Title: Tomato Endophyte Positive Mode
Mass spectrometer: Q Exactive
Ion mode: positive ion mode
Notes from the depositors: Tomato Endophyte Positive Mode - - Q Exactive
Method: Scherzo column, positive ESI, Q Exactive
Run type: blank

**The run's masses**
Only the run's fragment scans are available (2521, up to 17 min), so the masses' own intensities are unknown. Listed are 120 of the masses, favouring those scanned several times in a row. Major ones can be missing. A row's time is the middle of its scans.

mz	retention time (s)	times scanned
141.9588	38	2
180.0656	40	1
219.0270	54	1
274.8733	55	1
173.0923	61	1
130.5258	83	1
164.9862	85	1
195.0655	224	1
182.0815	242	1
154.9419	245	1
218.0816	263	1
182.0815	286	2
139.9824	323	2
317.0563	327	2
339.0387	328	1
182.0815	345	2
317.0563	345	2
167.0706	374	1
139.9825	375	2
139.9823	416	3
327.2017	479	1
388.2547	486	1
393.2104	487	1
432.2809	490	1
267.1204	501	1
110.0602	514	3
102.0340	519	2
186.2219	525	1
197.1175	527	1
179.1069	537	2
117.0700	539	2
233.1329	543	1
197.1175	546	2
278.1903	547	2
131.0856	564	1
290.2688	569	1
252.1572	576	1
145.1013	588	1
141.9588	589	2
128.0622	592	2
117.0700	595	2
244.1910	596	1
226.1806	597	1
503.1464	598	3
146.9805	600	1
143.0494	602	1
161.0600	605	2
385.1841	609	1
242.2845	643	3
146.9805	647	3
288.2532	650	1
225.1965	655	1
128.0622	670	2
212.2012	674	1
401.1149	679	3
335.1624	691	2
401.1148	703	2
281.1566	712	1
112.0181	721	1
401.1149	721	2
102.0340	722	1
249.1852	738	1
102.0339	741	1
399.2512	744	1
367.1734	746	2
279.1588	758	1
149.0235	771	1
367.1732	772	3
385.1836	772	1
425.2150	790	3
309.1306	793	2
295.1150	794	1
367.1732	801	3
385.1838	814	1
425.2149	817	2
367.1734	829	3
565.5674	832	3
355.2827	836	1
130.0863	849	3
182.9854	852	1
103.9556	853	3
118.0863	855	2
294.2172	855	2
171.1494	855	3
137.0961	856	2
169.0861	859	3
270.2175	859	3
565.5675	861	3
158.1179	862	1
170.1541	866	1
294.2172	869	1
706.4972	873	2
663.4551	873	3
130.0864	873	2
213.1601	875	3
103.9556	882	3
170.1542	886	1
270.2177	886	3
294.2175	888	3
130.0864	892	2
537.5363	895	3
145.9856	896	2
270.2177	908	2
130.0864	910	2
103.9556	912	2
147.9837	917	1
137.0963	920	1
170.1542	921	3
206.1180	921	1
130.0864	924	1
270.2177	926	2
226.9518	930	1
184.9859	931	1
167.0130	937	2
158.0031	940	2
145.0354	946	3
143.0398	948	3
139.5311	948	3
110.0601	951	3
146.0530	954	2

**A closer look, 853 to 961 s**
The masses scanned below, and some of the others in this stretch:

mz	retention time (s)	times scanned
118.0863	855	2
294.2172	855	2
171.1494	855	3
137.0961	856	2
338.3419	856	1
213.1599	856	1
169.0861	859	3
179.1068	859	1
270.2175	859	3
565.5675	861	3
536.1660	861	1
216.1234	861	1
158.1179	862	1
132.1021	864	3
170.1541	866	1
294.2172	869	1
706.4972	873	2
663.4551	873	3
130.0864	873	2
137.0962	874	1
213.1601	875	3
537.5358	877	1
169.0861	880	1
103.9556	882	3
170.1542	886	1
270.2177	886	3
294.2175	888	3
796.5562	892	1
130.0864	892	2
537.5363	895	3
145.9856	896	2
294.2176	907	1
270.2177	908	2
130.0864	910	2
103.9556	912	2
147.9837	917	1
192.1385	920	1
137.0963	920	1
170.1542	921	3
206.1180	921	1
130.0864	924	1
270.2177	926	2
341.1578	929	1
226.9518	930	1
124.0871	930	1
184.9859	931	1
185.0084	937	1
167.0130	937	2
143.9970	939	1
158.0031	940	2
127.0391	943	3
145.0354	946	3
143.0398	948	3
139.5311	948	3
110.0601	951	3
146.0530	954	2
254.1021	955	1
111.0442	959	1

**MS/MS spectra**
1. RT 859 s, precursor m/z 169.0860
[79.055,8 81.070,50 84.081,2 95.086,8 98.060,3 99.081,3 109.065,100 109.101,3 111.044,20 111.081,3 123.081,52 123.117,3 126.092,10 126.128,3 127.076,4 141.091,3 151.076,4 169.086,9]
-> Likely formula C9H12O3 ([M+H]+, ion C9H13O3+). Estimated probability 0.95.
Ranked candidates for C9H12O3 [M+H]+:
- 0.40 3-methyl-2-(3-oxobutyl)-2H-furan-5-one, CC(=O)CCC1OC(=O)C=C1C
- 0.10 3,5-dimethyl-5-(2-oxopropyl)furan-2-one, CC(=O)CC1(C)C=C(C)C(=O)O1
- 0.05 CC(=O)CCC1=C(C)COC1=O (in silico)
- 0.45 none of these
Peaks:
- m/z 169.086 precursor
- m/z 151.076 C9H11O2+
- m/z 127.076 C7H11O2+
- m/z 123.081 C8H11O+
- m/z 111.044 C6H7O2+
- m/z 109.065 C7H9O+
- m/z 95.086 C7H11+
- m/z 81.070 C6H9+
- m/z 79.055 C6H7+

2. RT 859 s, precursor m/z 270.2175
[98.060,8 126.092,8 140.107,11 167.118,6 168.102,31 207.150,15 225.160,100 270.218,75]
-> Likely formula C14H27N3O2 ([M+H]+, ion C14H28N3O2+). Estimated probability 0.90.
Peaks:
- m/z 270.218 precursor
- m/z 225.160 C12H21N2O2+
- m/z 207.150 C12H19N2O+
- m/z 168.102 C9H14NO2+
- m/z 167.118 C9H15N2O+
- m/z 140.107 C8H14NO+
- m/z 126.092 C7H12NO+
- m/z 98.060 C5H8NO+

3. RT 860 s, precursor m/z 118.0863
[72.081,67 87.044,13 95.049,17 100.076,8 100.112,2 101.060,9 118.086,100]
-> Composition C5H12NO2+; not identified further. Estimated probability 1.00. Class: Carboxylic acids and derivatives.
Peaks:
- m/z 118.086 precursor
- m/z 101.060 C5H9O2+
- m/z 100.076 C5H10NO+
- m/z 87.044 C4H7O2+
- m/z 72.081 C4H10N+

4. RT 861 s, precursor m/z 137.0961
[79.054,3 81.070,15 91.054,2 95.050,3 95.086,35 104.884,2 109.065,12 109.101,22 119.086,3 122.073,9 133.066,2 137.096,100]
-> Composition C9H13O+; not identified further. Estimated probability 1.00.
Peaks:
- m/z 137.096 precursor
- m/z 122.073 C8H10O+•
- m/z 119.086 C9H11+
- m/z 109.101 C8H13+
- m/z 109.065 C7H9O+
- m/z 95.086 C7H11+
- m/z 95.050 C6H7O+
- m/z 91.054 C7H7+
- m/z 81.070 C6H9+
- m/z 79.054 C6H7+

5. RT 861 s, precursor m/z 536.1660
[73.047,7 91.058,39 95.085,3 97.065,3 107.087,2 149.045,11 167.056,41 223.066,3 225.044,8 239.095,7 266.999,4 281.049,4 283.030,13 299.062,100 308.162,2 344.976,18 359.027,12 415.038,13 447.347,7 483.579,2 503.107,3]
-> Likely siloxane background ion. Estimated probability 0.95.

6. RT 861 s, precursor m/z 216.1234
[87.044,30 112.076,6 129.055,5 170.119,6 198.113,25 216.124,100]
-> Composition C10H18NO4+; not identified further. Estimated probability 1.00.
Ranked candidates for C10H19NO5 [M+H-H2O]+:
- 0.25 Hopantenic acid, CC(C)(CO)C(O)C(=O)NCCCC(=O)O
- 0.75 none of these
Peaks:
- m/z 216.124 precursor
- m/z 198.113 C10H16NO3+
- m/z 170.119 C9H16NO2+
- m/z 129.055 C6H9O3+
- m/z 112.076 C6H10NO+
- m/z 87.044 C4H7O2+

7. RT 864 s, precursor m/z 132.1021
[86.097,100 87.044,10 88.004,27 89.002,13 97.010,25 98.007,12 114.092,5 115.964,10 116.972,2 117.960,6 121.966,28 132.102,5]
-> Likely formula C6H13NO2 ([M+H]+, ion C6H14NO2+). Estimated probability 0.97. Class: Carboxylic acids and derivatives.
Ranked candidates for C6H13NO2 [M+H]+:
- 0.10 Leucine, CC(C)CC(N)C(=O)O
- 0.06 Isoleucine, CCC(C)C(N)C(=O)O
- 0.04 Norleucine, CCCCC(N)C(=O)O
- 0.80 none of these
Peaks:
- m/z 132.102 precursor
- m/z 114.092 C6H12NO+
- m/z 87.044 C4H7O2+
- m/z 86.097 C5H12N+

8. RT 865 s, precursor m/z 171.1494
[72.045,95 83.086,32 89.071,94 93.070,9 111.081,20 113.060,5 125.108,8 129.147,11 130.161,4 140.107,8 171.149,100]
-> Likely formula C9H18N2O ([M+H]+, ion C9H19N2O+). Estimated probability 0.87.
Ranked candidates for C9H18N2O [M+H]+:
- 0.14 3-Cyclohexyl-1,1-dimethylurea, CN(C)C(=O)NC1CCCCC1
- 0.86 none of these
Peaks:
- m/z 171.149 precursor
- m/z 140.107 C8H14NO+
- m/z 125.108 C7H13N2+
- m/z 111.081 C7H11O+
- m/z 93.070 C7H9+
- m/z 89.071 C3H9N2O+
- m/z 83.086 C6H11+
- m/z 72.045 C3H6NO+

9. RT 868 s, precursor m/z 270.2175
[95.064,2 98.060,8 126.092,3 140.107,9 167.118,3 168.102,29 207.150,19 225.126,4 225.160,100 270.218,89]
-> Likely formula C14H27N3O2 ([M+H]+, ion C14H28N3O2+). Estimated probability 0.90.
Peaks:
- m/z 270.218 precursor
- m/z 225.160 C12H21N2O2+
- m/z 207.150 C12H19N2O+
- m/z 168.102 C9H14NO2+
- m/z 140.107 C8H14NO+
- m/z 98.060 C5H8NO+

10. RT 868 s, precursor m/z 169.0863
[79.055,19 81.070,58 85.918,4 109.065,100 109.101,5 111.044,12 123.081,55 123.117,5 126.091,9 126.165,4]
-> Likely formula C9H12O3 ([M+H]+, ion C9H13O3+). Estimated probability 0.93.
Ranked candidates for C9H12O3 [M+H]+:
- 0.40 3-methyl-2-(3-oxobutyl)-2H-furan-5-one, CC(=O)CCC1OC(=O)C=C1C
- 0.10 3,5-dimethyl-5-(2-oxopropyl)furan-2-one, CC(=O)CC1(C)C=C(C)C(=O)O1
- 0.05 CC(=O)CCC1=C(C)COC1=O (in silico)
- 0.45 none of these
Peaks:
- m/z 123.081 C8H11O+
- m/z 111.044 C6H7O2+
- m/z 109.065 C7H9O+
- m/z 81.070 C6H9+
- m/z 79.055 C6H7+

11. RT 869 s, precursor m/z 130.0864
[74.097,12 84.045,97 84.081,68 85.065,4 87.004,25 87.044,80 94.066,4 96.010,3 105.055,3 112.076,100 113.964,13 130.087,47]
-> Likely formula C6H11NO2 ([M+H]+, ion C6H12NO2+). Estimated probability 0.86.
Peaks:
- m/z 130.087 precursor
- m/z 112.076 C6H10NO+
- m/z 94.066 C6H8N+
- m/z 87.044 C4H7O2+
- m/z 85.065 C5H9O+
- m/z 84.081 C5H10N+
- m/z 84.045 C4H6NO+
- m/z 74.097 C4H12N+

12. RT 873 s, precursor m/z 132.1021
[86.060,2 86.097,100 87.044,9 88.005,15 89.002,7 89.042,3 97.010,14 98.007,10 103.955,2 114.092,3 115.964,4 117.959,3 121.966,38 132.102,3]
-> Likely formula C6H13NO2 ([M+H]+, ion C6H14NO2+). Estimated probability 0.96. Class: Carboxylic acids and derivatives.
Ranked candidates for C6H13NO2 [M+H]+:
- 0.09 Leucine, CC(C)CC(N)C(=O)O
- 0.06 Isoleucine, CCC(C)C(N)C(=O)O
- 0.04 Norleucine, CCCCC(N)C(=O)O
- 0.81 none of these
Peaks:
- m/z 132.102 precursor
- m/z 87.044 C4H7O2+
- m/z 86.097 C5H12N+

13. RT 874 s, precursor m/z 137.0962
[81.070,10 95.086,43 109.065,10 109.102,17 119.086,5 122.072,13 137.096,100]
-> Composition C9H13O+; not identified further. Estimated probability 1.00.
Ranked candidates for C9H12O [M+H]+:
- 0.05 4-Ethyl-2-methylphenol, CCc1ccc(O)c(C)c1
- 0.04 2-Ethyl-6-methylphenol, CCc1cccc(C)c1O
- 0.04 Cc1ccc(C(C)O)cc1
- 0.03 2-Ethyl-4-methylphenol, CCc1cc(C)ccc1O
- 0.84 none of these
Peaks:
- m/z 137.096 precursor
- m/z 122.072 C8H10O+•
- m/z 119.086 C9H11+
- m/z 109.102 C8H13+
- m/z 109.065 C7H9O+
- m/z 95.086 C7H11+
- m/z 81.070 C6H9+

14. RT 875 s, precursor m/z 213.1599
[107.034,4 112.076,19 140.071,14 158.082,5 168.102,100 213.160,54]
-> Likely formula C11H20N2O2 ([M+H]+, ion C11H21N2O2+). Estimated probability 0.98.
Peaks:
- m/z 213.160 precursor
- m/z 168.102 C9H14NO2+
- m/z 140.071 C7H10NO2+
- m/z 112.076 C6H10NO+

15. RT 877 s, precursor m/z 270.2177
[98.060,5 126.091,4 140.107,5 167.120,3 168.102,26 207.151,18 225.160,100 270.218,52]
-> Likely formula C14H27N3O2 ([M+H]+, ion C14H28N3O2+). Estimated probability 0.90.
Peaks:
- m/z 270.218 precursor
- m/z 225.160 C12H21N2O2+
- m/z 168.102 C9H14NO2+
- m/z 140.107 C8H14NO+
- m/z 98.060 C5H8NO+

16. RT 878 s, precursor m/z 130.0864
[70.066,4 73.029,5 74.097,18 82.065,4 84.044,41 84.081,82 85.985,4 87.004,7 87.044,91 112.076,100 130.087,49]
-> Likely formula C6H11NO2 ([M+H]+, ion C6H12NO2+). Estimated probability 0.83.
Peaks:
- m/z 130.087 precursor
- m/z 112.076 C6H10NO+
- m/z 87.044 C4H7O2+
- m/z 84.081 C5H10N+
- m/z 84.044 C4H6NO+
- m/z 74.097 C4H12N+
- m/z 73.029 C3H5O2+
- m/z 70.066 C4H8N+

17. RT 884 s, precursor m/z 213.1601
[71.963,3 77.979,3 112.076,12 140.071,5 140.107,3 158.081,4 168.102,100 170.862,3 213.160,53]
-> Likely formula C11H20N2O2 ([M+H]+, ion C11H21N2O2+). Estimated probability 0.97.
Peaks:
- m/z 213.160 precursor
- m/z 168.102 C9H14NO2+
- m/z 140.071 C7H10NO2+
- m/z 112.076 C6H10NO+

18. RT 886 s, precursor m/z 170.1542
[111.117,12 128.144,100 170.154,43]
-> Likely formula C10H19NO ([M+H]+, ion C10H20NO+). Estimated probability 0.92.
Peaks:
- m/z 170.154 precursor
- m/z 128.144 C8H18N+
- m/z 111.117 C8H15+

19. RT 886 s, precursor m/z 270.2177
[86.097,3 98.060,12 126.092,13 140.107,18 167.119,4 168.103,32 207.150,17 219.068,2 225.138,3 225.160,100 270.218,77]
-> Likely formula C14H27N3O2 ([M+H]+, ion C14H28N3O2+). Estimated probability 0.90.
Peaks:
- m/z 270.218 precursor
- m/z 225.160 C12H21N2O2+
- m/z 207.150 C12H19N2O+
- m/z 168.103 C9H14NO2+
- m/z 140.107 C8H14NO+
- m/z 126.092 C7H12NO+
- m/z 98.060 C5H8NO+

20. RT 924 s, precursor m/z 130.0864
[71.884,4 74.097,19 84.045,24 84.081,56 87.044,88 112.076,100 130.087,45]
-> Likely formula C6H11NO2 ([M+H]+, ion C6H12NO2+). Estimated probability 0.92.
Peaks:
- m/z 130.087 precursor
- m/z 112.076 C6H10NO+
- m/z 87.044 C4H7O2+
- m/z 84.081 C5H10N+
- m/z 84.045 C4H6NO+
- m/z 74.097 C4H12N+

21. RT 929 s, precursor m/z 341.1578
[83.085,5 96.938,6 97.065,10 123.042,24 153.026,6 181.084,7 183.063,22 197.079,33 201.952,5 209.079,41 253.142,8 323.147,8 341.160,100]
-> Tentative composition C15H26NaO7+. Estimated probability 0.60.
Peaks:
- m/z 341.160 precursor
- m/z 323.147 C15H24NaO6+
- m/z 253.142 C12H22NaO4+
- m/z 209.079 C9H14NaO4+
- m/z 197.079 C8H14NaO4+
- m/z 183.063 C7H12NaO4+
- m/z 181.084 C8H14NaO3+
- m/z 123.042 C5H8NaO2+
- m/z 97.065 C6H9O+
- m/z 83.085 C6H11+

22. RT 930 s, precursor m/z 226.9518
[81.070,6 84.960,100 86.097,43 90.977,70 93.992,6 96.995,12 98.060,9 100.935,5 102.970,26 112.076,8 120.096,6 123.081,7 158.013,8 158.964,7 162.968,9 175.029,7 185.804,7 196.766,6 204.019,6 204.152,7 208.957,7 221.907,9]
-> Formula: undetermined. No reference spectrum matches.

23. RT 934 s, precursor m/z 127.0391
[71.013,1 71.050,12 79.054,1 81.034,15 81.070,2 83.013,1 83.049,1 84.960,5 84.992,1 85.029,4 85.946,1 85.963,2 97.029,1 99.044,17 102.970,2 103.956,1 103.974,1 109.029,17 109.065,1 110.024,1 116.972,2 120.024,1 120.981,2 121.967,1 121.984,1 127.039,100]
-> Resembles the [M+H]+ spectrum of patulin (O=C1C=C2C(=CCOC2O)O1, m/z 155.0339); the precursor differs by -CO. Ion C6H7O3+, neutral C6H6O3. The formula is firmer than the structure.
Peaks:
- m/z 127.039 precursor
- m/z 109.029 C6H5O2+
- m/z 99.044 C5H7O2+
- m/z 85.029 C4H5O2+
- m/z 83.049 C5H7O+
- m/z 83.013 C4H3O2+
- m/z 81.034 C5H5O+
- m/z 71.050 C4H7O+
- m/z 71.013 C3H3O2+

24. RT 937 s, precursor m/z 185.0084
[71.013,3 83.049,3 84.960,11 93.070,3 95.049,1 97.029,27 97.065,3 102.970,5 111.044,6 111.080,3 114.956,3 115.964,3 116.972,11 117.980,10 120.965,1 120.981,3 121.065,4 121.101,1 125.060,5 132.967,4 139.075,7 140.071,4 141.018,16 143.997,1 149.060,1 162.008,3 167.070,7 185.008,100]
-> [M+H]+ of C7H4O6; a weak lead is Chelidonic acid, O=C(O)c1cc(=O)cc(C(=O)O)o1 or something close to it.

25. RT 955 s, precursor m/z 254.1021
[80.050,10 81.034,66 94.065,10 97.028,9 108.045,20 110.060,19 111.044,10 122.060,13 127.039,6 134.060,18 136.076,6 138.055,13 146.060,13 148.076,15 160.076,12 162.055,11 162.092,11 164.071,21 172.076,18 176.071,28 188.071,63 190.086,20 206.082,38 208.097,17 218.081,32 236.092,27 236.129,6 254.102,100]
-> Composition C12H16NO5+; not identified further. This ion alone may not settle the call. Estimated probability 0.97.
Peaks:
- m/z 254.102 precursor
- m/z 236.092 C12H14NO4+
- m/z 218.081 C12H12NO3+
- m/z 208.097 C11H14NO3+
- m/z 206.082 C11H12NO3+
- m/z 190.086 C11H12NO2+
- m/z 188.071 C11H10NO2+
- m/z 176.071 C10H10NO2+
- m/z 172.076 C11H10NO+
- m/z 164.071 C9H10NO2+
- m/z 162.092 C10H12NO+
- m/z 162.055 C9H8NO2+
- m/z 160.076 C10H10NO+
- m/z 148.076 C9H10NO+
- m/z 146.060 C9H8NO+
- m/z 138.055 C7H8NO2+
- m/z 136.076 C8H10NO+
- m/z 134.060 C8H8NO+
- m/z 127.039 C6H7O3+
- m/z 122.060 C7H8NO+
- m/z 111.044 C6H7O2+
- m/z 110.060 C6H8NO+
- m/z 108.045 C6H6NO+
- m/z 97.028 C5H5O2+
- m/z 94.065 C6H8N+
- m/z 81.034 C5H5O+
- m/z 80.050 C5H6N+

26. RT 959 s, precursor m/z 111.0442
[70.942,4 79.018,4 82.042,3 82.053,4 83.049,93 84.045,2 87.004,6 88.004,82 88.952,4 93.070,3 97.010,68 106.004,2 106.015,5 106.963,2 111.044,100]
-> Tentative composition C6H7O2+.

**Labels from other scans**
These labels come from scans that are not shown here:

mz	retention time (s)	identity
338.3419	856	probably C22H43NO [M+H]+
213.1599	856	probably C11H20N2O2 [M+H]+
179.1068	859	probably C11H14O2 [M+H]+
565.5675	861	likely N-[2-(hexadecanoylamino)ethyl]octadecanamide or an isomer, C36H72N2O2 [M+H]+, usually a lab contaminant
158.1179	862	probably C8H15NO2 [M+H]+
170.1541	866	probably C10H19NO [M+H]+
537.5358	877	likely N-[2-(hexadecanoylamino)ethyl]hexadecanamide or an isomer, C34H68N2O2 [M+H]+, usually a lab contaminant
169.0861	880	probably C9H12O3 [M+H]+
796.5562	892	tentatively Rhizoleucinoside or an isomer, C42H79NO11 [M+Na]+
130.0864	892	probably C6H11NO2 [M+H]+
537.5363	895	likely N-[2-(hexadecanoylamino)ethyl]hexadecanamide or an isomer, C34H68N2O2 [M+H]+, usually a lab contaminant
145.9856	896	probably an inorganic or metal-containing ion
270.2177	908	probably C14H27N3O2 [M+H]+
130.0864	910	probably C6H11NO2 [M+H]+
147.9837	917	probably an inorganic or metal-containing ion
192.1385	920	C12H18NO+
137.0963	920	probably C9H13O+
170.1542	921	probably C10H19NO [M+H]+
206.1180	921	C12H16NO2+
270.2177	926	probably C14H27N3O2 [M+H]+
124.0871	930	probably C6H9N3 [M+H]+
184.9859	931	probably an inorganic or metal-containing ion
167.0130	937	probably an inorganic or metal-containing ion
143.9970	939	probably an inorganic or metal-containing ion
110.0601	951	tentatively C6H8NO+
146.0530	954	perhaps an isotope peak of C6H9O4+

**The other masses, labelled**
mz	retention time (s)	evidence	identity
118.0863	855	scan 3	C5H12NO2+
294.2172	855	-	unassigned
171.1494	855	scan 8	probably C9H18N2O [M+H]+
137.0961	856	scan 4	C9H13O+
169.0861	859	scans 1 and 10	probably C9H12O3 [M+H]+
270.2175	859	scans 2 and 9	probably C14H27N3O2 [M+H]+
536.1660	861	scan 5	probably a siloxane background ion
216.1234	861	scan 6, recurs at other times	C10H18NO4+ (perhaps background, or a peak's tail)
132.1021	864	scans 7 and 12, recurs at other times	probably C6H13NO2 [M+H]+ (perhaps background, or a peak's tail)
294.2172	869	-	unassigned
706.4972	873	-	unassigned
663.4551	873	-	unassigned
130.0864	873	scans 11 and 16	probably C6H11NO2 [M+H]+
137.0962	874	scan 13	C9H13O+
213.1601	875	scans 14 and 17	probably C11H20N2O2 [M+H]+
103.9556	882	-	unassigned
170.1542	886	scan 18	probably C10H19NO [M+H]+
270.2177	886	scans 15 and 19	probably C14H27N3O2 [M+H]+
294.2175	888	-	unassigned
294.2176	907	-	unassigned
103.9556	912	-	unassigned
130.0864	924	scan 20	probably C6H11NO2 [M+H]+
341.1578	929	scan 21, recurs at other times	tentatively C15H26NaO7+ (perhaps background, or a peak's tail)
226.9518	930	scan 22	unassigned
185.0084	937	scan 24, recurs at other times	tentatively Chelidonic acid or an isomer, C7H4O6 [M+H]+ (perhaps background, or a peak's tail)
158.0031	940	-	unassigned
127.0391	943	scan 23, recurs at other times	probably C6H6O3 [M+H]+ (perhaps background, or a peak's tail)
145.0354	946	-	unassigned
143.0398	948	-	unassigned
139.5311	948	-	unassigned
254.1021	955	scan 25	probably C12H16NO5+
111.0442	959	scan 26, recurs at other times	tentatively C6H7O2+ (perhaps background, or a peak's tail)